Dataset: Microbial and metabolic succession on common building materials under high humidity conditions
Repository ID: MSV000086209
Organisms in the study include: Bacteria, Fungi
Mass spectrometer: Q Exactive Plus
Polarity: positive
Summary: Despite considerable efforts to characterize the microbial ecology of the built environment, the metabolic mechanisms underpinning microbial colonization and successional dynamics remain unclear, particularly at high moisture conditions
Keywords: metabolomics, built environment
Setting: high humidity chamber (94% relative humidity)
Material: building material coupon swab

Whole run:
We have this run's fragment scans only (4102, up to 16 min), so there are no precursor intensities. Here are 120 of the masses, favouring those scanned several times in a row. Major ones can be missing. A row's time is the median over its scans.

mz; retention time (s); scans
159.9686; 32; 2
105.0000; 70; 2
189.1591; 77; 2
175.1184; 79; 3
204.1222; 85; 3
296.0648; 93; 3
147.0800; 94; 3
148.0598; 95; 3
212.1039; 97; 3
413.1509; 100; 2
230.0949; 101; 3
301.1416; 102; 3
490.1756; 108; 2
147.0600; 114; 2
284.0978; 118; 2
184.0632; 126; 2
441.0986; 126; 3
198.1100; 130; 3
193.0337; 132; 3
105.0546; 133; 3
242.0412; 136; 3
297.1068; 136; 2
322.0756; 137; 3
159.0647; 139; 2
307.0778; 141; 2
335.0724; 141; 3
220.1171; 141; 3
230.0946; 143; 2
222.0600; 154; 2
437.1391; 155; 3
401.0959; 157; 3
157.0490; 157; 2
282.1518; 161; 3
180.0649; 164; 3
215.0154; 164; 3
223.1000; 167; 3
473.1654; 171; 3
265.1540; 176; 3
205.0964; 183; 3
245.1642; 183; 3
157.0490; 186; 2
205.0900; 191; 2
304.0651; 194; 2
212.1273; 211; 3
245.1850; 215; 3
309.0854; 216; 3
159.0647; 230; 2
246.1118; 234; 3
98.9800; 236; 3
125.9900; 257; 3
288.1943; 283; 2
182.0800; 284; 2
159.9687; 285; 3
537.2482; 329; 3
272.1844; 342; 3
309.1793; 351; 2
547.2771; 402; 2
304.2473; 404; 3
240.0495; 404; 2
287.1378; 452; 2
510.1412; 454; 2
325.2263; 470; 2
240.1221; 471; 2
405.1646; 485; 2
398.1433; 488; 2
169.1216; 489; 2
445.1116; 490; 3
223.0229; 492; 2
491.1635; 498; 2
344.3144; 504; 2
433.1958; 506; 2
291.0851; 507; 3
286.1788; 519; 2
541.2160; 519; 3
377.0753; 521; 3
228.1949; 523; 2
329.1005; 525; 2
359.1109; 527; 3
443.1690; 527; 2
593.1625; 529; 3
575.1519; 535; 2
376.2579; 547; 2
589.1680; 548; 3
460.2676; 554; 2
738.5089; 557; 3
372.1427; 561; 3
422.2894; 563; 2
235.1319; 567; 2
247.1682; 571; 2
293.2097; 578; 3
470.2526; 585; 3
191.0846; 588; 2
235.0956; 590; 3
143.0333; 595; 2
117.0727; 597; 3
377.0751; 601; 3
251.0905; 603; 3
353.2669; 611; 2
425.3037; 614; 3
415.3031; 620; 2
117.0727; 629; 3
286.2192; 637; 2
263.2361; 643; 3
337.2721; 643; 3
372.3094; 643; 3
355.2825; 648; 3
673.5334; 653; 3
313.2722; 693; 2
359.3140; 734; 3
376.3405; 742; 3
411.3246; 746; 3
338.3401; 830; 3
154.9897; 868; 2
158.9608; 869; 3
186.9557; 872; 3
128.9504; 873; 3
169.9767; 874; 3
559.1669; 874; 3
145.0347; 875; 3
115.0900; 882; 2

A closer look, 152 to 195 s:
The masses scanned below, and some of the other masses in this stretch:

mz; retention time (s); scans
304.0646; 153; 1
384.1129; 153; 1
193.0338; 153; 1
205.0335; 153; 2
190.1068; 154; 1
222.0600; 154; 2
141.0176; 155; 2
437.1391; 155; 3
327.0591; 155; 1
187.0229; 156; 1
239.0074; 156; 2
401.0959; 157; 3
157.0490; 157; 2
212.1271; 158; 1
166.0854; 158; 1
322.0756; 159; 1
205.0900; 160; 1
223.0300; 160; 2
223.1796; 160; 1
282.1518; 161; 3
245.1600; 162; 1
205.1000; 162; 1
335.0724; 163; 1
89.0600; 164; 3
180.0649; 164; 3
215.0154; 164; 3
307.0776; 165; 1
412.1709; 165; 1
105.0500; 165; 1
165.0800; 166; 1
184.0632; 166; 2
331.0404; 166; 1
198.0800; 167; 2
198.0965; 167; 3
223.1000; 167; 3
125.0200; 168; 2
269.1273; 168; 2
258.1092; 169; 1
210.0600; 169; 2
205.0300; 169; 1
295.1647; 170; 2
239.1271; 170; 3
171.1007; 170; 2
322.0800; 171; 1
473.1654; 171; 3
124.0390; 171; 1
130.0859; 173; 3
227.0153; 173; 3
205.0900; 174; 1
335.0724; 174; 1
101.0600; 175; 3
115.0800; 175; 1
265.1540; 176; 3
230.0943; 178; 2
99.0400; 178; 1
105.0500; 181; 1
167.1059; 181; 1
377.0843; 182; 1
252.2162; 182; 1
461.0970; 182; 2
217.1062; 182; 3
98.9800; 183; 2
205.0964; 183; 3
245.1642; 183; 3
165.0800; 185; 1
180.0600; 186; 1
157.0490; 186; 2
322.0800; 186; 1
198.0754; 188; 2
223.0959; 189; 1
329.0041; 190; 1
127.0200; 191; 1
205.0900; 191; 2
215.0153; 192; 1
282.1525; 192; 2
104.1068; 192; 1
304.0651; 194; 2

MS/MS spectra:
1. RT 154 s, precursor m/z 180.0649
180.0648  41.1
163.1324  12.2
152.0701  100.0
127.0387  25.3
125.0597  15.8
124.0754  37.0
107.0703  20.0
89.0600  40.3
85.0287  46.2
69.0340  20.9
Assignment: The ion is C9H10NO3+.
Peak formulas, by exact mass:
m/z 180.0648 C9H10NO3+ (precursor)
m/z 152.0701 C8H10NO2+ (CO lost)
m/z 127.0387 C6H7O3+ (C3H3N lost)
m/z 125.0597 C7H9O2+ (C2HNO lost)
m/z 124.0754 C7H10NO+ (C2O2 lost)
m/z 85.0287 C4H5O2+ (C5H5NO lost)
m/z 69.0340 C4H5O+

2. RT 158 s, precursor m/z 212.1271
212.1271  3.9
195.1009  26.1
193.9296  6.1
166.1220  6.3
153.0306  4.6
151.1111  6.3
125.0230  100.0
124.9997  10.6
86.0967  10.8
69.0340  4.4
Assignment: Likely formula C11H17NO3 ([M+H]+, ion C11H18NO3+).
Peak formulas, by exact mass:
m/z 212.1271 C11H18NO3+ (precursor)
m/z 195.1009 C11H15O3+ (NH3 lost)
m/z 166.1220 C10H16NO+ (CH2O2 lost)
m/z 151.1111 C10H15O+ (CH3NO2 lost)
m/z 125.0230 C6H5O3+ (C5H13N lost)
m/z 86.0967 C5H12N+
m/z 69.0340 C4H5O+

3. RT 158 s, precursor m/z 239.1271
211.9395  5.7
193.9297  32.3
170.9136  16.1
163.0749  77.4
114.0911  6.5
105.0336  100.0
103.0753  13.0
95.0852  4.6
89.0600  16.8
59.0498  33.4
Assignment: Likely formula C13H18O4 ([M+H]+, ion C13H19O4+).
Peak formulas, by exact mass:
m/z 163.0749 C10H11O2+ (C3H8O2 lost)
m/z 105.0336 C7H5O+
m/z 103.0753 C5H11O2+
m/z 95.0852 C7H11+
m/z 89.0600 C4H9O2+
m/z 59.0498 C3H7O+
Structure candidates for C13H18O4 [M+H]+, most likely first:
2-[2-(2-methoxyethoxy)ethoxy]-1-phenylethanone, COCCOCCOCC(=O)c1ccccc1 (0.14)
1-(2-hydroxypropoxy)propan-2-yl benzoate, CC(O)COCC(C)OC(=O)c1ccccc1 (0.09)
none of these (0.77)

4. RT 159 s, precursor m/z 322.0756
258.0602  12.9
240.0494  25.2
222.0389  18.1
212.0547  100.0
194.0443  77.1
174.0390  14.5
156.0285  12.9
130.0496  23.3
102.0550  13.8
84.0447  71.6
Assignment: Likely formula C11H15NO10 ([M+H]+, ion C11H16NO10+). Likely class: Carboxylic acids and derivatives.
Peak formulas, by exact mass:
m/z 258.0602 C10H12NO7+ (CH2O2 + H2O lost)
m/z 240.0494 C10H10NO6+
m/z 222.0389 C10H8NO5+
m/z 212.0547 C9H10NO5+
m/z 194.0443 C9H8NO4+
m/z 174.0390 C6H8NO5+
m/z 156.0285 C6H6NO4+
m/z 130.0496 C5H8NO3+
m/z 102.0550 C4H8NO2+
m/z 84.0447 C4H6NO+

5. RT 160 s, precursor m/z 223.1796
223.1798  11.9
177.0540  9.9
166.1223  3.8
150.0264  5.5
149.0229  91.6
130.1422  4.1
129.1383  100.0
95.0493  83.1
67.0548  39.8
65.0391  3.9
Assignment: Likely formula C13H22N2O ([M+H]+, ion C13H23N2O+).
Peak formulas, by exact mass:
m/z 223.1798 C13H23N2O+ (precursor)
m/z 129.1383 C7H17N2+ (C6H6O lost)
m/z 95.0493 C6H7O+
m/z 67.0548 C5H7+
Structure candidates for C13H22N2O [M+H]+, most likely first:
Nigragillin, CC=CC=CC(=O)N1CC(C)N(C)CC1C (0.28)
1-(2,4,6-trimethylpiperazin-1-yl)hexa-2,4-dien-1-one, CC=CC=CC(=O)N1C(C)CN(C)CC1C (0.10)
none of these (0.62)

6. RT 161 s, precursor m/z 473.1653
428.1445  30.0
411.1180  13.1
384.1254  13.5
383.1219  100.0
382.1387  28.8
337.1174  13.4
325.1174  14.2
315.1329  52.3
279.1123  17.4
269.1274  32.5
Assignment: Likely formula C22H24N4O8 ([M+H]+, ion C22H25N4O8+). Likely class: Carboxylic acids and derivatives.
Peak formulas, by exact mass:
m/z 428.1445 C21H22N3O7+ (CH3NO lost)
m/z 411.1180 C21H19N2O7+ (CH6N2O lost)
m/z 383.1219 C20H19N2O6+ (C2H6N2O2 lost)
m/z 382.1387 C20H20N3O5+ (C2H5NO3 lost)
m/z 337.1174 C19H17N2O4+
m/z 325.1174 C18H17N2O4+
m/z 315.1329 C17H19N2O4+
m/z 279.1123 C17H15N2O2+
m/z 269.1274 C16H17N2O2+
Structure candidates for C22H24N4O8 [M+H]+, most likely first:
NC(=O)C(O)C1NC(=O)C(N)Cc2ccc(O)c(c2)Oc2cccc(c2)CC(C(=O)O)NC1=O (0.30)
NC(=O)C(O)C1N=C(O)C(N)Cc2ccc(O)c(c2)Oc2ccc(cc2)CC(C(=O)O)N=C1O (0.12)
none of these (0.58)

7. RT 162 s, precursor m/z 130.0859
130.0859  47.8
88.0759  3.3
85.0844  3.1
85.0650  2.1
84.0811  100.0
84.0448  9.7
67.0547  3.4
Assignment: The ion is C6H12NO2+. Likely class: Carboxylic acids and derivatives. May be an in-source fragment.
Peak formulas, by exact mass:
m/z 130.0859 C6H12NO2+ (precursor)
m/z 84.0811 C5H10N+ (CH2O2 lost)
m/z 84.0448 C4H6NO+ (C2H6O lost)

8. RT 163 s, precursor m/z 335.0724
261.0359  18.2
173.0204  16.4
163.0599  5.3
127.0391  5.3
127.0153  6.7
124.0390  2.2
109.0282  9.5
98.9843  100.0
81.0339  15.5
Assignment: Likely formula C9H19O11P ([M+H]+, ion C9H20O11P+). Likely class: Glycerophospholipids.
Peak formulas, by exact mass:
m/z 261.0359 C6H14O9P+ (C3H6O2 lost)
m/z 173.0204 C3H10O6P+
m/z 163.0599 C6H11O5+
m/z 127.0391 C6H7O3+
m/z 127.0153 C2H8O4P+
m/z 109.0282 C6H5O2+
m/z 98.9843 H4O4P+
m/z 81.0339 C5H5O+
Structure candidates for C9H19O11P [M+H]+, most likely first:
Glycerylphosphoinositol, O=P(O)(OCC(O)CO)OC1C(O)C(O)C(O)C(O)C1O (0.39)
O=P(O)(OCC(O)CO)OC1OC(CO)C(O)C(O)C1O (0.04)
O=P(O)(OC(CO)CO)OC1C(O)C(O)C(O)C(O)C1O (in silico) (0.03)
none of these (0.54)

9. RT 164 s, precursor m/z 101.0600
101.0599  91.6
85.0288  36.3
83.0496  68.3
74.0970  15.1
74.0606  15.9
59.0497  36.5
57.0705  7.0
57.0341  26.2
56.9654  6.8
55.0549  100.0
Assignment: Likely formula C5H8O2 ([M+H]+, ion C5H9O2+).
Peak formulas, by exact mass:
m/z 101.0599 C5H9O2+ (precursor)
m/z 85.0288 C4H5O2+ (CH4 lost)
m/z 83.0496 C5H7O+ (H2O lost)
m/z 59.0497 C3H7O+ (C2H2O lost)
m/z 57.0705 C4H9+ (CO2 lost)
m/z 57.0341 C3H5O+ (C2H4O lost)
m/z 55.0549 C4H7+ (CH2O2 lost)
Structure candidates for C5H8O2 [M+H]+, most likely first:
Acetylacetone, CC(=O)CC(C)=O (0.35)
4-Oxopentanal, CC(=O)CCC=O (0.10)
Glutaraldehyde, O=CCCCC=O (0.09)
none of these (0.46)

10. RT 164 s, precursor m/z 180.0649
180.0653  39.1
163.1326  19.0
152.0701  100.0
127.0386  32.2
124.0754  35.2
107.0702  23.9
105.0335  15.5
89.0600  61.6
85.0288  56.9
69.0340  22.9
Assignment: The ion is C9H10NO3+.
Peak formulas, by exact mass:
m/z 180.0653 C9H10NO3+ (precursor)
m/z 152.0701 C8H10NO2+ (CO lost)
m/z 127.0386 C6H7O3+ (C3H3N lost)
m/z 124.0754 C7H10NO+ (C2O2 lost)
m/z 105.0335 C7H5O+ (C2H5NO2 lost)
m/z 85.0288 C4H5O2+ (C5H5NO lost)
m/z 69.0340 C4H5O+

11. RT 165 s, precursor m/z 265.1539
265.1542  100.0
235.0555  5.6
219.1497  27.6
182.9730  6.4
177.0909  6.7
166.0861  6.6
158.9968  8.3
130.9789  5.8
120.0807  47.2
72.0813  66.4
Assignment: Likely formula C14H20N2O3 ([M+H]+, ion C14H21N2O3+). Likely class: Carboxylic acids and derivatives.
Peak formulas, by exact mass:
m/z 265.1542 C14H21N2O3+ (precursor)
m/z 219.1497 C13H19N2O+ (CH2O2 lost)
m/z 177.0909 C11H13O2+ (C3H8N2O lost)
m/z 166.0861 C9H12NO2+ (C5H9NO lost)
m/z 120.0807 C8H10N+
m/z 72.0813 C4H10N+
Structure candidates for C14H20N2O3 [M+H]+, most likely first:
Valylphenylalanine, CC(C)C(N)C(=O)NC(Cc1ccccc1)C(=O)O (0.26)
3-phenyl-2-[[2-(propylamino)acetyl]amino]propanoic acid, CCCNCC(=O)NC(Cc1ccccc1)C(=O)O (0.03)
CCNC(C)C(=O)NC(Cc1ccccc1)C(=O)O (0.03)
none of these (0.68)

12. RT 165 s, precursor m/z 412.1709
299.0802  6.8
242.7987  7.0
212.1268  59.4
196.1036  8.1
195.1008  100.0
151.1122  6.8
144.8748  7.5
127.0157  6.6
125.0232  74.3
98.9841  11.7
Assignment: Best ion formula, uncertain: C21H27NNaO6+.
Peak formulas, by exact mass:
m/z 212.1268 C11H18NO3+
m/z 195.1008 C11H15O3+
m/z 151.1122 C10H15O+
m/z 127.0157 C7H4NaO+
m/z 125.0232 C6H5O3+

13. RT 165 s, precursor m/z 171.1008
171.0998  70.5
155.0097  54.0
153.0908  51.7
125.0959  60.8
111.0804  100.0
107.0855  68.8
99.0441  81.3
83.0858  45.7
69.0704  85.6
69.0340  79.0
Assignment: The ion is C9H15O3+.
Peak formulas, by exact mass:
m/z 171.0998 C9H15O3+ (precursor)
m/z 153.0908 C9H13O2+ (H2O lost)
m/z 125.0959 C8H13O+ (CH2O2 lost)
m/z 111.0804 C7H11O+ (C2H4O2 lost)
m/z 107.0855 C8H11+ (CH2O2 + H2O lost)
m/z 99.0441 C5H7O2+ (C4H8O lost)
m/z 83.0858 C6H11+ (C3H4O3 lost)
m/z 69.0704 C5H9+
m/z 69.0340 C4H5O+

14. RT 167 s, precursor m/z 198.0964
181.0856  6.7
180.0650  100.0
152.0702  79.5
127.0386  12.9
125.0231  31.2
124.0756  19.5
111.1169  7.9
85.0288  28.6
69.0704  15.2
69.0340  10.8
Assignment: Likely formula C6H12O6 ([M+NH4]+, ion C6H16NO6+). Some main peaks are unassigned, so the spectrum may be mixed.

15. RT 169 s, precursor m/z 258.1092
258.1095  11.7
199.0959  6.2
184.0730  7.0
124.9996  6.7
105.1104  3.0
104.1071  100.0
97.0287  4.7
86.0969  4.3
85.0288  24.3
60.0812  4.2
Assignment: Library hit: Glycero-3-phosphocholine; C8H21NO6P; [M]+; C[N+](C)(C)CCOP(=O)(O)OCC(O)CO. Belongs to Glycerophospholipids.
Peak formulas, by exact mass:
m/z 258.1095 C8H21NO6P+ (precursor)
m/z 184.0730 C5H15NO4P+ (C3H6O2 lost)
m/z 124.9996 C2H6O4P+
m/z 104.1071 C5H14NO+
m/z 86.0969 C5H12N+
m/z 60.0812 C3H10N+

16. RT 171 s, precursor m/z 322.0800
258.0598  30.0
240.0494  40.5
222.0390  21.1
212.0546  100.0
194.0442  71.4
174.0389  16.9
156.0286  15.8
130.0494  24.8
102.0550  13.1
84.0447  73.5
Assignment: By mass alone: 130.0494 C5H8NO3+, 102.0550 C4H8NO2+, 84.0447 C4H6NO+.

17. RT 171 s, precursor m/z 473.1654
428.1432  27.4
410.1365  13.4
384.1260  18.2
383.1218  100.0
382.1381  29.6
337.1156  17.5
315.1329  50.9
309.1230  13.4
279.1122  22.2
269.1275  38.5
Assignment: Likely formula C22H24N4O8 ([M+H]+, ion C22H25N4O8+). Likely class: Carboxylic acids and derivatives.
Peak formulas, by exact mass:
m/z 428.1432 C21H22N3O7+ (CH3NO lost)
m/z 383.1218 C20H19N2O6+ (C2H6N2O2 lost)
m/z 382.1381 C20H20N3O5+ (C2H5NO3 lost)
m/z 337.1156 C16H19NO7+•
m/z 315.1329 C17H19N2O4+
m/z 309.1230 C18H17N2O3+
m/z 279.1122 C17H15N2O2+
m/z 269.1275 C16H17N2O2+
Structure candidates for C22H24N4O8 [M+H]+, most likely first:
NC(=O)C(O)C1NC(=O)C(N)Cc2ccc(O)c(c2)Oc2cccc(c2)CC(C(=O)O)NC1=O (0.32)
NC(=O)C(O)C1N=C(O)C(N)Cc2ccc(O)c(c2)Oc2ccc(cc2)CC(C(=O)O)N=C1O (0.12)
none of these (0.56)

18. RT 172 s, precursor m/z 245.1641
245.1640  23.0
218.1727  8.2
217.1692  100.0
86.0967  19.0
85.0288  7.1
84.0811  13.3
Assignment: Likely formula C15H20N2O ([M+H]+, ion C15H21N2O+). Likely class: Carboxylic acids and derivatives.
Peak formulas, by exact mass:
m/z 245.1640 C15H21N2O+ (precursor)
m/z 217.1692 C14H21N2+ (CO lost)
m/z 86.0967 C5H12N+
m/z 84.0811 C5H10N+
Structure candidates for C15H20N2O [M+H]+, most likely first:
Verruculotoxin, OC1=NC(Cc2ccccc2)CN2CCCCC12 (0.27)
none of these (0.73)

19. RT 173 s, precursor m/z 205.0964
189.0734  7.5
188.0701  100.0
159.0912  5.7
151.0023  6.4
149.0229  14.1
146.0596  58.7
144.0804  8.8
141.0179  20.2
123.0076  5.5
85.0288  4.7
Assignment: Formula C11H12N2O2, ion [M+H]+. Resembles Tryptophan (NC(Cc1c[nH]c2ccccc12)C(=O)O) but not peak for peak; possibly an isomer. The isomer O=C(O)CNCc1c[nH]c2ccccc12 fits about as well. Class: Organoheterocyclic compounds > Indoles and derivatives.
Peak formulas, by exact mass:
m/z 188.0701 C11H10NO2+ (NH3 lost)
m/z 159.0912 C10H11N2+ (CH2O2 lost)
m/z 146.0596 C9H8NO+ (C2H5NO lost)
m/z 144.0804 C10H10N+ (CH3NO2 lost)

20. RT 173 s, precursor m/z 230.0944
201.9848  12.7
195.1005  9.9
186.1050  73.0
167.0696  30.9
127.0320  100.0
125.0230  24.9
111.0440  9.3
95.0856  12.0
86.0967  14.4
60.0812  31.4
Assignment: The ion is C9H16N3O2S+.
Peak formulas, by exact mass:
m/z 186.1050 C8H16N3S+ (CO2 lost)
m/z 167.0696 C7H9N3O2+•
m/z 127.0320 C5H7N2S+
m/z 111.0440 C6H7O2+
m/z 95.0856 C7H11+
m/z 86.0967 C5H12N+
m/z 60.0812 C3H10N+

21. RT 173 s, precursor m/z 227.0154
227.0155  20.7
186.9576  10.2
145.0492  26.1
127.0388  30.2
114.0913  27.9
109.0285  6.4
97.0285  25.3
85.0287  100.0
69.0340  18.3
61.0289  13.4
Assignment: By mass alone: 127.0388 C6H7O3+, 97.0285 C5H5O2+, 85.0287 C4H5O2+, 69.0340 C4H5O+, 61.0289 C2H5O2+.

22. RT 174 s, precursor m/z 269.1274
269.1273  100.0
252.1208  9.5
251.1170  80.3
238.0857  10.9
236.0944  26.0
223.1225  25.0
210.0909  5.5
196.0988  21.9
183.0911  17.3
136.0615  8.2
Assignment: The ion is C16H17N2O2+.
Peak formulas, by exact mass:
m/z 269.1273 C16H17N2O2+ (precursor)
m/z 251.1170 C16H15N2O+ (H2O lost)
m/z 238.0857 C15H12NO2+ (CH5N lost)
m/z 236.0944 C15H12N2O+•
m/z 223.1225 C15H15N2+ (CH2O2 lost)
m/z 210.0909 C14H12NO+ (C2H5NO lost)
m/z 196.0988 C13H12N2+•
m/z 183.0911 C12H11N2+ (C4H6O2 lost)

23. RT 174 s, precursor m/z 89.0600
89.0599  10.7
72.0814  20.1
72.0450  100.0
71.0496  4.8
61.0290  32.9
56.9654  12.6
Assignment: Losses from the precursor: C2H4 to 61.0290. By mass alone: 61.0290 C2H5O2+.

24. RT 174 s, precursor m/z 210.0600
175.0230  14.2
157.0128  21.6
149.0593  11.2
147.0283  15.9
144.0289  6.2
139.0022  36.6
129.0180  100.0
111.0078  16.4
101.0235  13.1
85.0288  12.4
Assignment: [M+NH4]+ of C6H8O7, probably Citric acid, O=C(O)CC(O)(CC(=O)O)C(=O)O. Likely class: Carboxylic acids and derivatives.
Peak formulas, by exact mass:
m/z 175.0230 C6H7O6+ (H2O + NH3 lost)
m/z 157.0128 C6H5O5+ (2 H2O + NH3 lost)
m/z 147.0283 C5H7O5+ (CH5NO2 lost)
m/z 129.0180 C5H5O4+
m/z 111.0078 C5H3O3+
m/z 101.0235 C4H5O3+
m/z 85.0288 C4H5O2+
Structure candidates for C6H8O7 [M+NH4]+, most likely first:
Citric acid, O=C(O)CC(O)(CC(=O)O)C(=O)O (0.81)
none of these (0.19)

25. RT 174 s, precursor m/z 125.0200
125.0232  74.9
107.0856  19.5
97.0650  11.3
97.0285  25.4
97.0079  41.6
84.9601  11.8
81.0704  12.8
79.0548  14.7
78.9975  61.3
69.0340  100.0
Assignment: Best ion formula, uncertain: C6H5O3+.

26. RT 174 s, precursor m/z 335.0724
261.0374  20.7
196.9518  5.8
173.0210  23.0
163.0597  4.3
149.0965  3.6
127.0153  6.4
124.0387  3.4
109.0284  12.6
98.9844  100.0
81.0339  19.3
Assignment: Likely formula C9H19O11P ([M+H]+, ion C9H20O11P+). Likely class: Glycerophospholipids.
Peak formulas, by exact mass:
m/z 261.0374 C6H14O9P+ (C3H6O2 lost)
m/z 173.0210 C3H10O6P+
m/z 163.0597 C6H11O5+
m/z 127.0153 C2H8O4P+
m/z 109.0284 C6H5O2+
m/z 98.9844 H4O4P+
m/z 81.0339 C5H5O+
Structure candidates for C9H19O11P [M+H]+, most likely first:
Glycerylphosphoinositol, O=P(O)(OCC(O)CO)OC1C(O)C(O)C(O)C(O)C1O (0.39)
O=P(O)(OCC(O)CO)OC1OC(CO)C(O)C(O)C1O (0.04)
O=P(O)(OC(CO)CO)OC1C(O)C(O)C(O)C(O)C1O (in silico) (0.03)
none of these (0.54)

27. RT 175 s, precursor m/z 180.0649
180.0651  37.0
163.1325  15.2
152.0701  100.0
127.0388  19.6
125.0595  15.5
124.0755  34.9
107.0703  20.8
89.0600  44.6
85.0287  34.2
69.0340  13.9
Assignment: The ion is C9H10NO3+.
Peak formulas, by exact mass:
m/z 180.0651 C9H10NO3+ (precursor)
m/z 152.0701 C8H10NO2+ (CO lost)
m/z 127.0388 C6H7O3+ (C3H3N lost)
m/z 125.0595 C7H9O2+ (C2HNO lost)
m/z 124.0755 C7H10NO+ (C2O2 lost)
m/z 85.0287 C4H5O2+ (C5H5NO lost)
m/z 69.0340 C4H5O+

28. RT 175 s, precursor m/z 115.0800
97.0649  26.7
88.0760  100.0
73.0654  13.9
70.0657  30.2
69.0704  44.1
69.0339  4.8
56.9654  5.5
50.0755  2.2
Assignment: No confident match or formula.

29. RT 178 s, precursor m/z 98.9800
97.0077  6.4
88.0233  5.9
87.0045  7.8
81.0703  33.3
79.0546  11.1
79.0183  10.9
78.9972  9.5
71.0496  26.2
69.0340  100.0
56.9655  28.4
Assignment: Unassigned.

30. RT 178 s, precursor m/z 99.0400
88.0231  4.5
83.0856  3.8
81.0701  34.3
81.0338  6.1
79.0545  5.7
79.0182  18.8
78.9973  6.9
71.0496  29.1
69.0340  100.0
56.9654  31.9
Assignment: Not annotated.

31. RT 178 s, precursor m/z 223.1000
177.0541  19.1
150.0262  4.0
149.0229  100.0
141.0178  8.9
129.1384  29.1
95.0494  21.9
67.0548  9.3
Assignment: By mass alone: 67.0548 C5H7+.

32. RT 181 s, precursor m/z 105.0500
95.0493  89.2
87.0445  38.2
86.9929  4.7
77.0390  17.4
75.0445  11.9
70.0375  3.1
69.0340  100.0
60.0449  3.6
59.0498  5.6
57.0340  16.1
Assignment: Unknown.

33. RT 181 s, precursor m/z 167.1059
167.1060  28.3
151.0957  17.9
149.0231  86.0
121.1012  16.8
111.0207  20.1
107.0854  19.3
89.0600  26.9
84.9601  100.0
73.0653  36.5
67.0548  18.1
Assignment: Likely formula C10H14O2 ([M+H]+, ion C10H15O2+). Some main peaks are unassigned, so the spectrum may be mixed.

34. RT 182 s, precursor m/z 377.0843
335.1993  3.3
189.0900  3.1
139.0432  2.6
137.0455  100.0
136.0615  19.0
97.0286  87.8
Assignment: Best ion formula, uncertain: C12H18N4O8P+.
Peak formulas, by exact mass:
m/z 137.0455 C5H5N4O+
m/z 97.0286 C5H5O2+
Structure candidates for C12H17N4O8P [M+H]+, most likely first:
COC1C(COP(=O)(O)OC)OC(n2cnc3c(=O)[nH]cnc32)C1O (0.42)
CCOC1C(O)C(COP(=O)(O)O)OC1n1cnc2c(=O)[nH]cnc21 (0.05)
CCC(OP(=O)(O)O)C1OC(n2cnc3c(=O)[nH]cnc32)C(O)C1O (0.04)
COP(=O)(OC)OCC1OC(n2cnc3c(=O)[nH]cnc32)C(O)C1O (0.04)
none of these (0.45)

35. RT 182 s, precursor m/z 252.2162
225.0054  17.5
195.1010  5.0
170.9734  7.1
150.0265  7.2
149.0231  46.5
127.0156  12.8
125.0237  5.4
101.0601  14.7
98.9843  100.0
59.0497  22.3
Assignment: Unassigned.

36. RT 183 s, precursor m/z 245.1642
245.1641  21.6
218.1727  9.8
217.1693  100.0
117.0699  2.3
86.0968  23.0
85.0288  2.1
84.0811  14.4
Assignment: Likely formula C15H20N2O ([M+H]+, ion C15H21N2O+). Likely class: Carboxylic acids and derivatives.
Peak formulas, by exact mass:
m/z 245.1641 C15H21N2O+ (precursor)
m/z 217.1693 C14H21N2+ (CO lost)
m/z 86.0968 C5H12N+
m/z 84.0811 C5H10N+
Structure candidates for C15H20N2O [M+H]+, most likely first:
Verruculotoxin, OC1=NC(Cc2ccccc2)CN2CCCCC12 (0.27)
none of these (0.73)

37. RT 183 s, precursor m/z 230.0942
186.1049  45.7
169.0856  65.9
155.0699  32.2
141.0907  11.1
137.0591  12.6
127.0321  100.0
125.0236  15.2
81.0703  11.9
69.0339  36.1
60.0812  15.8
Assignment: The ion is C9H16N3O2S+. Likely class: Carboxylic acids and derivatives.
Peak formulas, by exact mass:
m/z 186.1049 C8H16N3S+ (CO2 lost)
m/z 141.0907 C8H13O2+ (CH3N3S lost)
m/z 137.0591 C8H9O2+ (CH7N3S lost)
m/z 127.0321 C5H7N2S+
m/z 81.0703 C6H9+
m/z 69.0339 C4H5O+
m/z 60.0812 C3H10N+

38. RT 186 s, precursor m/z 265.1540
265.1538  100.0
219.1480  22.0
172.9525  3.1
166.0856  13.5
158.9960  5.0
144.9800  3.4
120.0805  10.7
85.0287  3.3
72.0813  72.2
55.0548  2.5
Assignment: C14H20N2O3, [M+H]+: Valylphenylalanine or an isomer (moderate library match). CC(C)C(N)C(=O)NC(Cc1ccccc1)C(=O)O.
Peak formulas, by exact mass:
m/z 265.1538 C14H21N2O3+ (precursor)
m/z 219.1480 C13H19N2O+ (CH2O2 lost)
m/z 166.0856 C9H12NO2+ (C5H9NO lost)
m/z 120.0805 C8H10N+
m/z 72.0813 C4H10N+
m/z 55.0548 C4H7+

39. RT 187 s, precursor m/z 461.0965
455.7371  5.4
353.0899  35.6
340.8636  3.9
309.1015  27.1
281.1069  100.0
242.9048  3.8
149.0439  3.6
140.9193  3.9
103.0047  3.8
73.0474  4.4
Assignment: Ranked ion formulas (unconfirmed): C24H17N2O8+, score 0.35.

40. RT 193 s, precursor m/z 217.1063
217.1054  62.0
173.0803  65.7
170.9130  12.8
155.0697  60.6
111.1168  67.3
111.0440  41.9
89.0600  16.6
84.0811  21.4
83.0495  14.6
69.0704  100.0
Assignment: Level 4: C10H16O5 | [M+H]+.
Peak formulas, by exact mass:
m/z 217.1054 C10H17O5+ (precursor)
m/z 173.0803 C8H13O4+ (C2H4O lost)
m/z 155.0697 C8H11O3+ (C2H6O2 lost)
m/z 111.1168 C8H15+
m/z 111.0440 C6H7O2+
m/z 89.0600 C4H9O2+
m/z 83.0495 C5H7O+
m/z 69.0704 C5H9+

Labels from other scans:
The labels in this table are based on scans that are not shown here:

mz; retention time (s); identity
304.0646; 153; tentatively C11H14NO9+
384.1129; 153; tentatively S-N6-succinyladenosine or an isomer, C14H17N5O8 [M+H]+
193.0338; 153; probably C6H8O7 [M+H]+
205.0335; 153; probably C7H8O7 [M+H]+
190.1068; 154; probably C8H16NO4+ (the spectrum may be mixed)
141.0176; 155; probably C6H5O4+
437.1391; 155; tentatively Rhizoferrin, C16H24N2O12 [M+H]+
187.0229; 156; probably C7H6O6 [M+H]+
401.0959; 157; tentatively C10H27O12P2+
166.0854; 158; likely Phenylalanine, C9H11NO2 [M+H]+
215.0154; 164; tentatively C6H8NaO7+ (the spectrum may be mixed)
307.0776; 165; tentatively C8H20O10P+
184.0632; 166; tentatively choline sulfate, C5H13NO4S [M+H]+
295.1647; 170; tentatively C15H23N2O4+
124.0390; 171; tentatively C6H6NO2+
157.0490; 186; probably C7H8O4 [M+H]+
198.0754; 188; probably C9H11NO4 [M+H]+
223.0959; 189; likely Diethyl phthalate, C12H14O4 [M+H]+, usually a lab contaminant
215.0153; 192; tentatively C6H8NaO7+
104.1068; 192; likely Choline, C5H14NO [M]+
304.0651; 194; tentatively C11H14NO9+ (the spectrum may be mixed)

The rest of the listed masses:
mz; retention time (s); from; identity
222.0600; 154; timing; probably [M+NH4]+ of the molecule that gives 205.0335 (C7H8O7)
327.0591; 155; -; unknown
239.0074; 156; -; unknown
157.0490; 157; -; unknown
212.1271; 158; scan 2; probably C11H17NO3 [M+H]+
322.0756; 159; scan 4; probably C11H15NO10 [M+H]+
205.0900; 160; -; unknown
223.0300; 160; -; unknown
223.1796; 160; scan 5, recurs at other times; probably C13H22N2O [M+H]+ (perhaps background, or a peak's tail)
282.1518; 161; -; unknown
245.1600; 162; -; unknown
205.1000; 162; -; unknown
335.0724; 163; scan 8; probably C9H19O11P [M+H]+
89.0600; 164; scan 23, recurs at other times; unknown (perhaps background, or a peak's tail)
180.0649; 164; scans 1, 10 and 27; C9H10NO3+
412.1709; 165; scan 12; tentatively C21H27NNaO6+
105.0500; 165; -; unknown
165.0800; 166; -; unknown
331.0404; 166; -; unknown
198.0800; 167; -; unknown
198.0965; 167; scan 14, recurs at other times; probably C6H12O6 [M+NH4]+ (the spectrum may be mixed) (perhaps background, or a peak's tail)
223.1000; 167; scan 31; unknown
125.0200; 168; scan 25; tentatively C6H5O3+
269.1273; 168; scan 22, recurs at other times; C16H17N2O2+ (perhaps background, or a peak's tail)
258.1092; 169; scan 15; putatively Glycero-3-phosphocholine, C8H21NO6P [M]+
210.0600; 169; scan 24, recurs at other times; likely Citric acid, C6H8O7 [M+NH4]+ (perhaps background, or a peak's tail)
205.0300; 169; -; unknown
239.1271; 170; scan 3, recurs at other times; probably C13H18O4 [M+H]+ (perhaps background, or a peak's tail)
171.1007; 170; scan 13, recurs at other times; C9H15O3+ (perhaps background, or a peak's tail)
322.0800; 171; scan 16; unknown
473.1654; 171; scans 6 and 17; probably C22H24N4O8 [M+H]+
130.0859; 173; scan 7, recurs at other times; C6H12NO2+ (perhaps background, or a peak's tail)
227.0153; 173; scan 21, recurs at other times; unknown (perhaps background, or a peak's tail)
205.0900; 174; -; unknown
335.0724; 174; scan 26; probably C9H19O11P [M+H]+
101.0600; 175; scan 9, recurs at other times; probably C5H8O2 [M+H]+ (perhaps background, or a peak's tail)
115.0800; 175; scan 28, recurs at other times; unknown (perhaps background, or a peak's tail)
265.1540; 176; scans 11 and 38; tentatively Valylphenylalanine or an isomer, C14H20N2O3 [M+H]+
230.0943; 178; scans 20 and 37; C9H16N3O2S+
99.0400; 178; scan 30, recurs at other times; unknown (perhaps background, or a peak's tail)
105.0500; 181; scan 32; unknown
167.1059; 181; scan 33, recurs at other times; probably C10H14O2 [M+H]+ (the spectrum may be mixed) (perhaps background, or a peak's tail)
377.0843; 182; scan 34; tentatively C12H18N4O8P+
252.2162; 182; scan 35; unknown
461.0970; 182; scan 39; unknown
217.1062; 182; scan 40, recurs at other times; probably C10H16O5 [M+H]+ (perhaps background, or a peak's tail)
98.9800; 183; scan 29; unknown
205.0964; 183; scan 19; tentatively Tryptophan or an isomer, C11H12N2O2 [M+H]+
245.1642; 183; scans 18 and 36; probably C15H20N2O [M+H]+
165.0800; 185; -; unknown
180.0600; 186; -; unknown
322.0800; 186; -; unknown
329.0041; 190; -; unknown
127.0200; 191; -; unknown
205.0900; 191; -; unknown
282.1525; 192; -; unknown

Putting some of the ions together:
- At 153 s, 2 masses probably come from one molecule, C7H8O7: 205.0335 [M+H]+ and 222.0600 [M+NH4]+.